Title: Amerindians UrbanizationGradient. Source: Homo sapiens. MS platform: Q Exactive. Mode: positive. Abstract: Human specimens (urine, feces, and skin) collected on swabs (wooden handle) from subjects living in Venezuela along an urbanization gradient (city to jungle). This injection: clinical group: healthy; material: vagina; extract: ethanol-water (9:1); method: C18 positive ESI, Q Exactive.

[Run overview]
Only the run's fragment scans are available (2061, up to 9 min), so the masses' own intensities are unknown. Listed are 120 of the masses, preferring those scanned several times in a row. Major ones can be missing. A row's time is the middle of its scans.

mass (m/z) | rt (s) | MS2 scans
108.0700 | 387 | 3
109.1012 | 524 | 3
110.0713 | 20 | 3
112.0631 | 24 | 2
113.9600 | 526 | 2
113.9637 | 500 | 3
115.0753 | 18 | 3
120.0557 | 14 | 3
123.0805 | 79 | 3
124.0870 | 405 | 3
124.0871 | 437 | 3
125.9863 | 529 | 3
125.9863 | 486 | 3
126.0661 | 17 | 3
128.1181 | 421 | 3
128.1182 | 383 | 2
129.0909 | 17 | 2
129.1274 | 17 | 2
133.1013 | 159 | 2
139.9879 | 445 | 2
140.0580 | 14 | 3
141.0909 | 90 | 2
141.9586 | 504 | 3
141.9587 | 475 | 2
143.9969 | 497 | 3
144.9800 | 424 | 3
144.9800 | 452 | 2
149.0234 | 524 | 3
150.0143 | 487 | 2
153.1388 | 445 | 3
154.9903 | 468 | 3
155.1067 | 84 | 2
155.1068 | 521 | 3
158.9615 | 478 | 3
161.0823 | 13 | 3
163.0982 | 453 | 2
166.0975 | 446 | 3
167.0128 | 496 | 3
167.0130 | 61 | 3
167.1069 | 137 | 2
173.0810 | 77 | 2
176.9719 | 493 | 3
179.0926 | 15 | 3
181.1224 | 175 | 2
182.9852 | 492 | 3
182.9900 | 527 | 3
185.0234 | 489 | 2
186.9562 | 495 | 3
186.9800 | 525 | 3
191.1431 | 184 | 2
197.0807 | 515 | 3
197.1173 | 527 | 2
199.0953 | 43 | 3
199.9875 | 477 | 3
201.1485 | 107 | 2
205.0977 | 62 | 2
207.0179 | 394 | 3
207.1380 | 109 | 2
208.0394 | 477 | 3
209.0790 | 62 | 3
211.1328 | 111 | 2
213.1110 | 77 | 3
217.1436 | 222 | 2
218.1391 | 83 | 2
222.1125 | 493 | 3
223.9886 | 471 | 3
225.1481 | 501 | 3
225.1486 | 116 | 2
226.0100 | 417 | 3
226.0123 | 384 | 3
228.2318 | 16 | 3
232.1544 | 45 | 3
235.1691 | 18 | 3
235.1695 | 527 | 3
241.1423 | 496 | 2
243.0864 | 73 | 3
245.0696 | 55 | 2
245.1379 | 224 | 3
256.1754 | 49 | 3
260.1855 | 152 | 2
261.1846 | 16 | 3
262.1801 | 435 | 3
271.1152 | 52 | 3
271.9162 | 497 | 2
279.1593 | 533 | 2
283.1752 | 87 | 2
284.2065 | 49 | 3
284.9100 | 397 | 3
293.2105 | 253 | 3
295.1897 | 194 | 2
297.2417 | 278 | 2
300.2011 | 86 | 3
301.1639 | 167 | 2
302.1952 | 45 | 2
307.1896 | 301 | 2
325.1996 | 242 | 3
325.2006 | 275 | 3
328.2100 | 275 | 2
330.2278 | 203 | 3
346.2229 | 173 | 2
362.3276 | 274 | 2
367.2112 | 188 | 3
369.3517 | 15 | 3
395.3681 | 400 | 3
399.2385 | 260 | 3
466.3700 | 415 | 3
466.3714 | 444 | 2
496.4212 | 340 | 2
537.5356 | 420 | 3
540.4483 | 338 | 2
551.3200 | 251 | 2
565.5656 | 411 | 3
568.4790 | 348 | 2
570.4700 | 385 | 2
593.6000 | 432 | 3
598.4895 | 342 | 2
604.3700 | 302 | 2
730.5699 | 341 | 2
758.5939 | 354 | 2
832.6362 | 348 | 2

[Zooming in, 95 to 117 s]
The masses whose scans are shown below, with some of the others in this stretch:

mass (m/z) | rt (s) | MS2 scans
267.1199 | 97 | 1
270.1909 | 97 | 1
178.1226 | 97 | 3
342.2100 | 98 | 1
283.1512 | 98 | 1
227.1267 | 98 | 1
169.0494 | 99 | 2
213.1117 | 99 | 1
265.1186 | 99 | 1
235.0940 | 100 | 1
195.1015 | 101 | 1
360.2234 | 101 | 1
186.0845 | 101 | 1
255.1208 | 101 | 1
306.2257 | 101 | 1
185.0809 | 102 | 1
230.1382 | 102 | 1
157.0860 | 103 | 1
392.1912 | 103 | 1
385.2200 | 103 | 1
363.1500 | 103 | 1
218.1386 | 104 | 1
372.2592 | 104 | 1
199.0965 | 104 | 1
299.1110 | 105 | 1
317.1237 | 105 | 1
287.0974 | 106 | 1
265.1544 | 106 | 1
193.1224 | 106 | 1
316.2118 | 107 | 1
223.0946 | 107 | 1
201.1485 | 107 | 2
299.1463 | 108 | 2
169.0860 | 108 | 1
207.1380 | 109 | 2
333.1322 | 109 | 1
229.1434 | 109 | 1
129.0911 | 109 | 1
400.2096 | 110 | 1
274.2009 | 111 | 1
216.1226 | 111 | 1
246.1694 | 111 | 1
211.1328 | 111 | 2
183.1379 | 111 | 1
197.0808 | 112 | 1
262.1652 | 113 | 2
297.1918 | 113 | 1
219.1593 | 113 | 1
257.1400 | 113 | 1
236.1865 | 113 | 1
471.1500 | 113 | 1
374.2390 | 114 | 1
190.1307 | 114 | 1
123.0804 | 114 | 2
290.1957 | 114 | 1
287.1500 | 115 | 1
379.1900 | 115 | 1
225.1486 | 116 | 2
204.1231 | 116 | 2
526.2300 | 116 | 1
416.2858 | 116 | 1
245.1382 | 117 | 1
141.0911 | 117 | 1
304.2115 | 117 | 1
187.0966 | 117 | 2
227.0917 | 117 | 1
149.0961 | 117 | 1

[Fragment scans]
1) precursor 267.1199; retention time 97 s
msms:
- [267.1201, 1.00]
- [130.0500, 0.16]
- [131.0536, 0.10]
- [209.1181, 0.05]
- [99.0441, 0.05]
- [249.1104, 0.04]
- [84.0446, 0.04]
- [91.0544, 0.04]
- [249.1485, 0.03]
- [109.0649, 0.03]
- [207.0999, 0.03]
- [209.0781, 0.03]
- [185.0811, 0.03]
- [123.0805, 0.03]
Losses from the precursor: H2O to 249.1104, C2H4O2 to 207.0999. By mass alone: 130.0500 C5H8NO3+, 109.0649 C7H9O+, 99.0441 C5H7O2+, 91.0544 C7H7+, 84.0446 C4H6NO+. No formula scored well. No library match.

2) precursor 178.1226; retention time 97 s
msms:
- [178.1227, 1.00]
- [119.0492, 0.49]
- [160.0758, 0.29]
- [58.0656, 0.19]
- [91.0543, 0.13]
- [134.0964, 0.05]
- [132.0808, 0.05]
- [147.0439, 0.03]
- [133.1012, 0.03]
Ion C11H16NO+, likely [M]+ of C11H16NO; structure open. Estimated probability 0.77.
Structure candidates for C11H16NO [M]+, most likely first: (2-formylphenyl)methyl-trimethylazanium, C[N+](C)(C)Cc1ccccc1C=O: 0.19; (3-formylphenyl)methyl-trimethylazanium, C[N+](C)(C)Cc1cccc(C=O)c1: 0.05; trimethyl(phenacyl)azanium, C[N+](C)(C)CC(=O)c1ccccc1: 0.03; something else: 0.73
Peak formulas, by exact mass: 58.0656 C3H8N+; 91.0543 C7H7+ (loss of C4H9NO); 119.0492 C8H7O+ (loss of C3H9N); 132.0808 C9H10N+ (loss of C2H6O); 133.1012 C10H13+ (loss of CH3NO); 134.0964 C9H12N+ (loss of C2H4O); 178.1227 C11H16NO+ (precursor)

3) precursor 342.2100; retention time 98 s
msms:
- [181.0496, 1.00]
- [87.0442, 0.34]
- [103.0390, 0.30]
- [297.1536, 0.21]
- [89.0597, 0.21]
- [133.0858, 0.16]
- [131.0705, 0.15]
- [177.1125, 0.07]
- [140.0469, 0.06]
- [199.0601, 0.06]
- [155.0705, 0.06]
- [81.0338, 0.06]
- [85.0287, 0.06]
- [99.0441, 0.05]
By mass alone: 155.0705 C8H11O3+, 131.0705 C6H11O3+, 103.0390 C4H7O3+, 99.0441 C5H7O2+, 89.0597 C4H9O2+, 87.0442 C4H7O2+, 85.0287 C4H5O2+, 81.0338 C5H5O+. No formula scored well. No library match.

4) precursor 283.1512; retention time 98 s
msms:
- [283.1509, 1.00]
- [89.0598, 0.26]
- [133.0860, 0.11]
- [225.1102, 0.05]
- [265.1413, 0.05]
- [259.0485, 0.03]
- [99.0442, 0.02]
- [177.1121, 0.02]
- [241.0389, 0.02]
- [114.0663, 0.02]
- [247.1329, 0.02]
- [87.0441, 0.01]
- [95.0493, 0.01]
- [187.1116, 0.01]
Best ion formula, uncertain: C13H24NaO5+. A better scan would help confirm this. Estimated probability 0.81.
Peak formulas, by exact mass: 87.0441 C4H7O2+; 89.0598 C4H9O2+; 95.0493 C6H7O+; 99.0442 C5H7O2+; 133.0860 C6H13O3+; 177.1121 C8H17O4+; 187.1116 C13H15O+; 225.1102 C10H18NaO4+ (loss of C3H6O); 265.1413 C13H22NaO4+ (loss of H2O); 283.1509 C13H24NaO5+ (precursor)

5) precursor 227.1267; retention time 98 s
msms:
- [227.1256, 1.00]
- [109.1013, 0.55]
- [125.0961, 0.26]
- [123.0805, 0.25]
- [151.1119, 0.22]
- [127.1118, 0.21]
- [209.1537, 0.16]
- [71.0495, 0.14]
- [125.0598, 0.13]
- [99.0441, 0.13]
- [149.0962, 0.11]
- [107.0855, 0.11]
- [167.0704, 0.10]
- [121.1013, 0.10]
By mass alone: 151.1119 C10H15O+, 149.0962 C10H13O+, 127.1118 C8H15O+, 125.0598 C7H9O2+, 109.1013 C8H13+, 107.0855 C8H11+, 99.0441 C5H7O2+, 71.0495 C4H7O+. No formula scored well. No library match. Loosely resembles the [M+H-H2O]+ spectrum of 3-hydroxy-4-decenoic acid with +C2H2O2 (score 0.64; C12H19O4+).

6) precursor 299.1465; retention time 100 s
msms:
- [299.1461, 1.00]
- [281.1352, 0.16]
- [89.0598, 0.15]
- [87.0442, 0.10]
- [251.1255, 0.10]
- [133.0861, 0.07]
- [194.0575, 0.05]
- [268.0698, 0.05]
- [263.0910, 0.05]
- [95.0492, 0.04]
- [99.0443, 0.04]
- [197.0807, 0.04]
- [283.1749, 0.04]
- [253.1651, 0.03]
Ion C13H24NaO6+, likely [M+Na]+ of C13H24O6; structure open. Estimated probability 0.90.
Peak formulas, by exact mass: 87.0442 C4H7O2+; 89.0598 C4H9O2+; 95.0492 C6H7O+; 99.0443 C5H7O2+; 133.0861 C6H13O3+; 197.0807 C10H13O4+; 251.1255 C12H20NaO4+ (loss of CH4O2); 281.1352 C13H22NaO5+ (loss of H2O); 299.1461 C13H24NaO6+ (precursor)

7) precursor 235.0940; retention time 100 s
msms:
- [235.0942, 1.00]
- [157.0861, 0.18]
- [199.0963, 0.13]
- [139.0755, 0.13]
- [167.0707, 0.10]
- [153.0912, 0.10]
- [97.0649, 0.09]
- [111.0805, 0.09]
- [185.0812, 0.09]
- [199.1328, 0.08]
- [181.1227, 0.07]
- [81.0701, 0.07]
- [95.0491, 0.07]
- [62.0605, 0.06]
By mass alone: 157.0861 C8H13O3+, 111.0805 C7H11O+, 97.0649 C6H9O+, 95.0491 C6H7O+, 81.0701 C6H9+, 62.0605 C2H8NO+. No formula scored well. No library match.

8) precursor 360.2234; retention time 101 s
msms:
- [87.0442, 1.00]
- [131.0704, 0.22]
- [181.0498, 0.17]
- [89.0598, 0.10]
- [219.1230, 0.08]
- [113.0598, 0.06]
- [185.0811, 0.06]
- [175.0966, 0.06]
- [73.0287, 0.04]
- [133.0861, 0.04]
Best ion formula, uncertain: C14H34NO9+. Estimated probability 0.58.
Peak formulas, by exact mass: 73.0287 C3H5O2+; 87.0442 C4H7O2+; 89.0598 C4H9O2+; 113.0598 C6H9O2+; 131.0704 C6H11O3+; 133.0861 C6H13O3+; 175.0966 C8H15O4+; 181.0498 C9H9O4+; 185.0811 C9H13O4+

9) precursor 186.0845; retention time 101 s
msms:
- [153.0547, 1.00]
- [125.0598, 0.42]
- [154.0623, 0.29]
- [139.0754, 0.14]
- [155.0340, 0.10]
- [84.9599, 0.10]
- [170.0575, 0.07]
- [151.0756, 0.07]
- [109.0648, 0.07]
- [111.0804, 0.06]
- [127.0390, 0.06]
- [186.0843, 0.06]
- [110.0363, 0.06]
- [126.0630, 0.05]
Ion C9H13O4+, likely [M+H]+ of C9H12O4; structure open. What was isolated is the M+1 isotope of that ion. Estimated probability 0.93.

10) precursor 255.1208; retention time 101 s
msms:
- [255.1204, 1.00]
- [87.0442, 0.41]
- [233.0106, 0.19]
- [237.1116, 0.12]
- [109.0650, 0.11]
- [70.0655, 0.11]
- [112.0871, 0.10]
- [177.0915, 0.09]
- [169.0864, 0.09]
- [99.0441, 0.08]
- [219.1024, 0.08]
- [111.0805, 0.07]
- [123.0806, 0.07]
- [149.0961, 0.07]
By mass alone: 149.0961 C10H13O+, 112.0871 C5H10N3+, 111.0805 C7H11O+, 99.0441 C5H7O2+, 87.0442 C4H7O2+, 70.0655 C4H8N+. No formula scored well. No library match.

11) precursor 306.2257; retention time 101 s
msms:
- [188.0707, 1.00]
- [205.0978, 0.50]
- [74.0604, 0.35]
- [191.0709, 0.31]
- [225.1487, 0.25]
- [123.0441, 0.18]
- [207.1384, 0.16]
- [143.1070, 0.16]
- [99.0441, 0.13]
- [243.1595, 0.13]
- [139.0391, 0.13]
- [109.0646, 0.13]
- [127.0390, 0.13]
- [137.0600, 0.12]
By mass alone: 99.0441 C5H7O2+, 74.0604 C3H8NO+. No formula scored well. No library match.

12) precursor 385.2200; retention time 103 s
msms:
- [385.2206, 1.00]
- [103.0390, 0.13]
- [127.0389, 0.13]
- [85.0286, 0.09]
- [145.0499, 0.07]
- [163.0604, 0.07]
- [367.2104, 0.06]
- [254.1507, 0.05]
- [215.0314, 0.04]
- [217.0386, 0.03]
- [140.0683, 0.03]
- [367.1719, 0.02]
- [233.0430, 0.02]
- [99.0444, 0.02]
Losses from the precursor: H2O to 367.2104. By mass alone: 103.0390 C4H7O3+, 99.0444 C5H7O2+, 85.0286 C4H5O2+. No formula scored well. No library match.

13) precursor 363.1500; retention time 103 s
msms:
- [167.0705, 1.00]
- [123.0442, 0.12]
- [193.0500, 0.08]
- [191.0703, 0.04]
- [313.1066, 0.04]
By mass alone: 123.0442 C7H7O2+. Ranked ion formulas (unconfirmed): C12H27O12+, score 0.44. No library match.

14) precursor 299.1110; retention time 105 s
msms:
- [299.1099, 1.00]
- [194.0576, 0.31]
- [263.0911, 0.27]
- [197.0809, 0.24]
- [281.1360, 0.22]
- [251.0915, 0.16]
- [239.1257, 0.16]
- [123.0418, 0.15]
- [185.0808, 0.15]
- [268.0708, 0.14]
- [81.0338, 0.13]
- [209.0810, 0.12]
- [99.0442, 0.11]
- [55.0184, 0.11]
Losses from the precursor: 2 H2O to 263.0911. By mass alone: 99.0442 C5H7O2+, 81.0338 C5H5O+, 55.0184 C3H3O+. No formula scored well. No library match.

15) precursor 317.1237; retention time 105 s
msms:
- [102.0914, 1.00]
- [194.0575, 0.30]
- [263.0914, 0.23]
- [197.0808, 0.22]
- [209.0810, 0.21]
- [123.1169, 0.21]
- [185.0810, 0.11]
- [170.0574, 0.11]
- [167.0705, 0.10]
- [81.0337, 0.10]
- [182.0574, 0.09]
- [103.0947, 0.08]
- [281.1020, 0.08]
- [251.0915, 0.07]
Ion C14H21O8+, likely [M+H]+ of C14H20O8; structure open. Estimated probability 0.95.
Peak formulas, by exact mass: 81.0337 C5H5O+; 123.1169 C9H15+; 167.0705 C9H11O3+; 170.0574 C8H10O4+•; 185.0810 C9H13O4+; 194.0575 C10H10O4+•; 197.0808 C10H13O4+; 209.0810 C11H13O4+; 251.0915 C13H15O5+; 263.0914 C14H15O5+ (loss of 3 H2O); 281.1020 C14H17O6+ (loss of 2 H2O)

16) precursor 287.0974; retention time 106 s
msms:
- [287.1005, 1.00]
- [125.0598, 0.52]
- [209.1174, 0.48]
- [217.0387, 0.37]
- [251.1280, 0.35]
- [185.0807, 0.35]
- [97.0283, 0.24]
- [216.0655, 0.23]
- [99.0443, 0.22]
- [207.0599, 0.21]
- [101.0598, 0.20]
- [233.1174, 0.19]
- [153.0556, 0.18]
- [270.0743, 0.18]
No formula scored well. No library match.

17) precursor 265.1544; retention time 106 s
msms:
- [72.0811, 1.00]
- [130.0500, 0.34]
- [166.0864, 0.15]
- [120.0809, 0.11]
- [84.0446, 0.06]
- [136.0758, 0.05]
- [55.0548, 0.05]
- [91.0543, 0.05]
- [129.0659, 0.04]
[M+H]+ of C14H20N2O3; probably Valylphenylalanine, CC(C)C(N)C(=O)NC(Cc1ccccc1)C(=O)O or a near isomer. Estimated probability 0.72.
Peak formulas, by exact mass: 55.0548 C4H7+; 72.0811 C4H10N+; 84.0446 C4H6NO+; 91.0543 C7H7+; 120.0809 C8H10N+; 129.0659 C5H9N2O2+; 130.0500 C5H8NO3+; 136.0758 C8H10NO+; 166.0864 C9H12NO2+ (loss of C5H9NO)

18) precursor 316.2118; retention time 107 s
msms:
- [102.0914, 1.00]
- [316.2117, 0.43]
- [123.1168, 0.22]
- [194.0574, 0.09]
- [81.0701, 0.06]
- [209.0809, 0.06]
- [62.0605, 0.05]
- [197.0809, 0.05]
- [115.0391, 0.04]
Ion C16H30NO5+, likely [M+H]+ of C16H29NO5; structure open. Estimated probability 0.88.
Structure candidates for C16H29NO5 [M+H]+, most likely first: COC(=O)CCC(=O)OCCN1C(C)(C)CC(O)CC1(C)C: 0.11; CC1(C)CC(OC(=O)CCCC(=O)O)CC(C)(C)N1CCO (in silico): 0.03; COC(=O)CCC(=O)OC1CC(C)(C)N(CCO)C(C)(C)C1 (in silico): 0.03; something else: 0.83
Peak formulas, by exact mass: 62.0605 C2H8NO+; 81.0701 C6H9+; 102.0914 C5H12NO+; 115.0391 C5H7O3+; 123.1168 C9H15+; 316.2117 C16H30NO5+ (precursor)

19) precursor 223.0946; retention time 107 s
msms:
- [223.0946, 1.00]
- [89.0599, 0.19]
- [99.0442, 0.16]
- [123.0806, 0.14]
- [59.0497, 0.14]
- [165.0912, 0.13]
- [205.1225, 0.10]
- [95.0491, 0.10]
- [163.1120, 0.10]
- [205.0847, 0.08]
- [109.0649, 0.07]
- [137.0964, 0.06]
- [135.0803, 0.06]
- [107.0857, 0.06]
Best ion formula, uncertain: C10H16NaO4+. Estimated probability 0.63.
Peak formulas, by exact mass: 59.0497 C3H7O+; 89.0599 C4H9O2+; 95.0491 C6H7O+; 99.0442 C5H7O2+; 107.0857 C8H11+; 109.0649 C7H9O+; 137.0964 C9H13O+ (loss of CH3NaO3); 165.0912 C10H13O2+; 205.0847 C10H14NaO3+ (loss of H2O); 223.0946 C10H16NaO4+ (precursor)

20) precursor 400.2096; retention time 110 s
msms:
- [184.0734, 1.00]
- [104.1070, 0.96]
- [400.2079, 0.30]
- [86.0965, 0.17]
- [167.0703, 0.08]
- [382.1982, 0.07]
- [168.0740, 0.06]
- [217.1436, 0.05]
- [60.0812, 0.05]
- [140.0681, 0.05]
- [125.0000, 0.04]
Tentatively the lipid LPC 8:0;O (C16H34NO8P, [M+H]+). Estimated probability 0.62.
Peak formulas, by exact mass: 60.0812 C3H10N+; 86.0965 C5H12N+; 104.1070 C5H14NO+; 125.0000 C2H6O4P+; 167.0703 C9H11O3+; 184.0734 C5H15NO4P+; 217.1436 C11H21O4+; 382.1982 C16H33NO7P+ (loss of H2O); 400.2079 C16H35NO8P+ (precursor)

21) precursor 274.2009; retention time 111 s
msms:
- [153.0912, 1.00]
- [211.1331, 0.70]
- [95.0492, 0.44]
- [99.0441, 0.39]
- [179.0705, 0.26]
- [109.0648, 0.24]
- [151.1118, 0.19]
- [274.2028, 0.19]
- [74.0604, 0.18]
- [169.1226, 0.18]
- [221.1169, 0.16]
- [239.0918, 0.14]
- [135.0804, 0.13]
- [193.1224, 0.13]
The ion is C14H28NO4+. A better scan would help confirm this. Estimated probability 0.91.
Peak formulas, by exact mass: 95.0492 C6H7O+; 99.0441 C5H7O2+; 109.0648 C7H9O+; 169.1226 C10H17O2+; 193.1224 C12H17O2+; 211.1331 C12H19O3+; 274.2028 C14H28NO4+ (precursor)

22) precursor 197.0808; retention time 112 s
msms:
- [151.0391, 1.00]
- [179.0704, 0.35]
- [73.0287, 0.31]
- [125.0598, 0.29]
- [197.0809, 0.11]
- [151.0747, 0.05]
[M+H]+ of C10H12O4; best candidate, uncertain: beta-Hydroxypropiovanillone, COc1cc(C(=O)CCO)ccc1O. Estimated probability 0.58. Likely class: Organooxygen compounds.
Structure candidates for C10H12O4 [M+H]+, most likely first: beta-Hydroxypropiovanillone, COc1cc(C(=O)CCO)ccc1O: 0.58; 3-hydroxy-1-(3-hydroxy-4-methoxyphenyl)propan-1-one, COc1ccc(C(=O)CCO)cc1O: 0.03; something else: 0.39
Peak formulas, by exact mass: 73.0287 C3H5O2+; 125.0598 C7H9O2+ (loss of C3H4O2); 151.0391 C8H7O3+ (loss of C2H6O); 151.0747 C9H11O2+ (loss of CH2O2); 179.0704 C10H11O3+ (loss of H2O); 197.0809 C10H13O4+ (precursor)

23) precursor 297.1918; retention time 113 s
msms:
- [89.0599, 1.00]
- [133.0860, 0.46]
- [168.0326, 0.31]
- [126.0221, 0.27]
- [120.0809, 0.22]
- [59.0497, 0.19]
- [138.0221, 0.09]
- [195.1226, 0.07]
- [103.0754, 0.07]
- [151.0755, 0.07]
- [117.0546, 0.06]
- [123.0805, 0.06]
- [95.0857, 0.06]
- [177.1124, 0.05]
By mass alone: 133.0860 C6H13O3+, 120.0809 C8H10N+, 103.0754 C5H11O2+, 95.0857 C7H11+, 89.0599 C4H9O2+, 59.0497 C3H7O+. No formula scored well. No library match.

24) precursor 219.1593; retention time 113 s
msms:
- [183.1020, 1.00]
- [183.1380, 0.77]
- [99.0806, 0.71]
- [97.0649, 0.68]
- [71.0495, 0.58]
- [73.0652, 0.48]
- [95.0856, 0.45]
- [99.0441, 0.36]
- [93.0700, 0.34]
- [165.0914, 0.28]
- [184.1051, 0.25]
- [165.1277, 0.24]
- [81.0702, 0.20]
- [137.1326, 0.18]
Ion C11H23O4+, likely [M+H]+ of C11H22O4; structure open. Estimated probability 0.95.
Peak formulas, by exact mass: 71.0495 C4H7O+; 73.0652 C4H9O+; 81.0702 C6H9+; 93.0700 C7H9+; 95.0856 C7H11+; 97.0649 C6H9O+; 99.0441 C5H7O2+; 99.0806 C6H11O+; 137.1326 C10H17+; 165.1277 C11H17O+ (loss of 3 H2O); 183.1380 C11H19O2+ (loss of 2 H2O)

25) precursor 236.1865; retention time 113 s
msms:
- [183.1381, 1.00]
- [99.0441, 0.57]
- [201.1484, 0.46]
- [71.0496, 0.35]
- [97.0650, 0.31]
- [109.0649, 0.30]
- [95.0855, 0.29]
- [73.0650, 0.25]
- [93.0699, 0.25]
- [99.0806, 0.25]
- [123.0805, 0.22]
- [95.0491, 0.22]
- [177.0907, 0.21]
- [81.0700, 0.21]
Appears at about the same time as scan 24, and the two masses fit one molecule, C11H22O4, as [M+H]+ there and [M+NH4]+ here. From this scan alone: Losses from the precursor: H2O + NH3 to 201.1484. By mass alone: 73.0650 C4H9O+. Ranked ion formulas (unconfirmed): C11H26NO4+, score 0.21. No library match.

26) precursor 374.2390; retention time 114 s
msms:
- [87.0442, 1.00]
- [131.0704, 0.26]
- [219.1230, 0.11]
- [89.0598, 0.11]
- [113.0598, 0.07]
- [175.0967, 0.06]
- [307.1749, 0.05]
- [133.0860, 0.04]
Best ion formula, uncertain: C15H36NO9+. Estimated probability 0.66.
Structure candidates for C15H32O9 [M+NH4]+, most likely first: COC(O)COCCOCCOCCOCCOCCOCCO: 0.41; something else: 0.59
Peak formulas, by exact mass: 87.0442 C4H7O2+; 89.0598 C4H9O2+; 113.0598 C6H9O2+; 131.0704 C6H11O3+; 133.0860 C6H13O3+; 175.0967 C8H15O4+; 307.1749 C14H27O7+

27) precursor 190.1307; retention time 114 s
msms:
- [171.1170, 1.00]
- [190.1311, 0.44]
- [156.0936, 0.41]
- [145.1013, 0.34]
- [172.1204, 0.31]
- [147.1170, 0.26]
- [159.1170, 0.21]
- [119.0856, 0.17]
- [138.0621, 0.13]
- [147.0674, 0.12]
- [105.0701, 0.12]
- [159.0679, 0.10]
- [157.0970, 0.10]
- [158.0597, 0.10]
The ion is C13H17O+. What was isolated is the M+1 isotope of that ion. Estimated probability 0.95.

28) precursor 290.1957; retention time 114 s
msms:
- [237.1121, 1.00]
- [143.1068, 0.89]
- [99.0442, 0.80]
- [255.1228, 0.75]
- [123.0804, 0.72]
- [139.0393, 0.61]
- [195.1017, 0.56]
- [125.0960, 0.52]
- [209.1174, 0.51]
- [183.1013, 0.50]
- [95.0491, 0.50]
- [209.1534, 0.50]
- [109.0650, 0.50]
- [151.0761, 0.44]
Best ion formula, uncertain: C14H28NO5+. Estimated probability 0.56.
Peak formulas, by exact mass: 95.0491 C6H7O+; 99.0442 C5H7O2+; 109.0650 C7H9O+; 139.0393 C7H7O3+; 143.1068 C8H15O2+; 151.0761 C9H11O2+; 195.1017 C11H15O3+; 209.1174 C12H17O3+; 209.1534 C13H21O2+

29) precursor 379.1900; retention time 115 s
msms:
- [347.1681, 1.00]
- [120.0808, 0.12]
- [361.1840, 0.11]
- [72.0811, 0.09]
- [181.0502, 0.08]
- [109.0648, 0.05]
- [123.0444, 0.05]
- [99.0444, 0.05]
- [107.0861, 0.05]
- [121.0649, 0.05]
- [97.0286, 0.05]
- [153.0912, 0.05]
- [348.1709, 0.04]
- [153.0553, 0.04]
By mass alone: 120.0808 C8H10N+, 72.0811 C4H10N+. No formula scored well. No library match.

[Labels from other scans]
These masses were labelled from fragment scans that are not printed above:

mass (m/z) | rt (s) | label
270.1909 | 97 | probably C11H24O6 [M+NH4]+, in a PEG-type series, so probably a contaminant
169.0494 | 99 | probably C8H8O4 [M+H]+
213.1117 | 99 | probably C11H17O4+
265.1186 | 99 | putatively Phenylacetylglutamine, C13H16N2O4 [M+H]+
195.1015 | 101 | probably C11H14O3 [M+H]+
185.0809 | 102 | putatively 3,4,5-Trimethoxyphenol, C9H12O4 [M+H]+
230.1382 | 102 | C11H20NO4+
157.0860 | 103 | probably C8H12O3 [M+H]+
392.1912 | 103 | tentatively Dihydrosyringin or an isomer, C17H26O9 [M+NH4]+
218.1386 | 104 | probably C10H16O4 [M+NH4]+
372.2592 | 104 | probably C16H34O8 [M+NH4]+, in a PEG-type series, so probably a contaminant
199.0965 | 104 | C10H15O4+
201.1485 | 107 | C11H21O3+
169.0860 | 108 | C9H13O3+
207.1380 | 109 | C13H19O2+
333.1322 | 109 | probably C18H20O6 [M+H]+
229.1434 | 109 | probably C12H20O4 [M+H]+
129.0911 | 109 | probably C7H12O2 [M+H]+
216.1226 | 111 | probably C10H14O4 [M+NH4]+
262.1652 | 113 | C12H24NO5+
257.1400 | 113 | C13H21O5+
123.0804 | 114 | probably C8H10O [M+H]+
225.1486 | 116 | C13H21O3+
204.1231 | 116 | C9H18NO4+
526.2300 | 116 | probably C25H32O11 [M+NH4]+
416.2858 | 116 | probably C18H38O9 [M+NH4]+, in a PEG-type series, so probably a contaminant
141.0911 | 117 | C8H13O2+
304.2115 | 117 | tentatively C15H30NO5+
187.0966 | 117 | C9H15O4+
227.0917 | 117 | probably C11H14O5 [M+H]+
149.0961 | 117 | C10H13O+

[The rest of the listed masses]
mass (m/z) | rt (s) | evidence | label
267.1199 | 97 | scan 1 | unassigned
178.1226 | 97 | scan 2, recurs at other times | probably C11H16NO [M]+ (perhaps background, or a peak's tail)
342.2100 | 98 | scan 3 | unassigned
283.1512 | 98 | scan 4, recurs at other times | tentatively C13H24NaO5+ (perhaps background, or a peak's tail)
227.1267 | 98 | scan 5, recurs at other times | unassigned (perhaps background, or a peak's tail)
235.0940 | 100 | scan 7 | unassigned
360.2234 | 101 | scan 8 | tentatively C14H34NO9+
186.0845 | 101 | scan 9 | perhaps an isotope peak of C9H13O4+
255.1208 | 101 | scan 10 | unassigned
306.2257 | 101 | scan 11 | unassigned
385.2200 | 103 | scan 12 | unassigned
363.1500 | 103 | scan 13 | unassigned
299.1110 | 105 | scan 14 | unassigned
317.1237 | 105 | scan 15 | probably C14H20O8 [M+H]+
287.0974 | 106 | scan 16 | unassigned
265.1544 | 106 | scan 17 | likely Valylphenylalanine or an isomer, C14H20N2O3 [M+H]+
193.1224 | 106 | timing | probably [M+H-2H2O]+ of the molecule that gives 229.1434 (C12H20O4)
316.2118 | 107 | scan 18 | probably C16H29NO5 [M+H]+
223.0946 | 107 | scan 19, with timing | probably [M+Na]+ of the molecule that gives 218.1386 (C10H16O4)
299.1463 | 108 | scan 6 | probably C13H24O6 [M+Na]+
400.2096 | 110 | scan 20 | tentatively LPC 8:0;O, C16H34NO8P [M+H]+
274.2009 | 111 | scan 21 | probably C14H28NO4+
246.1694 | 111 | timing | probably [M+NH4]+ of the molecule that gives 229.1434 (C12H20O4)
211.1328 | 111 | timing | probably [M+H-H2O]+ of the molecule that gives 229.1434 (C12H20O4)
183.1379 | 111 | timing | probably [M+H-2H2O]+ of the molecule that gives 219.1593 (C11H22O4)
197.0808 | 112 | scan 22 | tentatively beta-Hydroxypropiovanillone, C10H12O4 [M+H]+
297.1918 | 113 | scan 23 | unassigned
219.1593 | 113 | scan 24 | probably C11H22O4 [M+H]+
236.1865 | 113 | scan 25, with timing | probably [M+NH4]+ of the molecule that gives 219.1593 (C11H22O4)
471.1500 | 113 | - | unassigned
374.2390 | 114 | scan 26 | tentatively C15H36NO9+
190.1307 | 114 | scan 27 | perhaps an isotope peak of C13H17O+
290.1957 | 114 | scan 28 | tentatively C14H28NO5+
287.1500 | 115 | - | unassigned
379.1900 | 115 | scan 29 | unassigned
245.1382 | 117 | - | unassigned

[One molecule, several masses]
- At 104 s, 2 masses probably come from one molecule, C10H16O4: 218.1386 [M+NH4]+ and 223.0946 [M+Na]+.
- At 109 s, 4 masses probably come from one molecule, C12H20O4: 229.1434 [M+H]+, 246.1694 [M+NH4]+, 211.1328 [M+H-H2O]+ and 193.1224 [M+H-2H2O]+.
- At 113 s, 3 masses probably come from one molecule, C11H22O4: 219.1593 [M+H]+, 236.1865 [M+NH4]+ and 183.1379 [M+H-2H2O]+.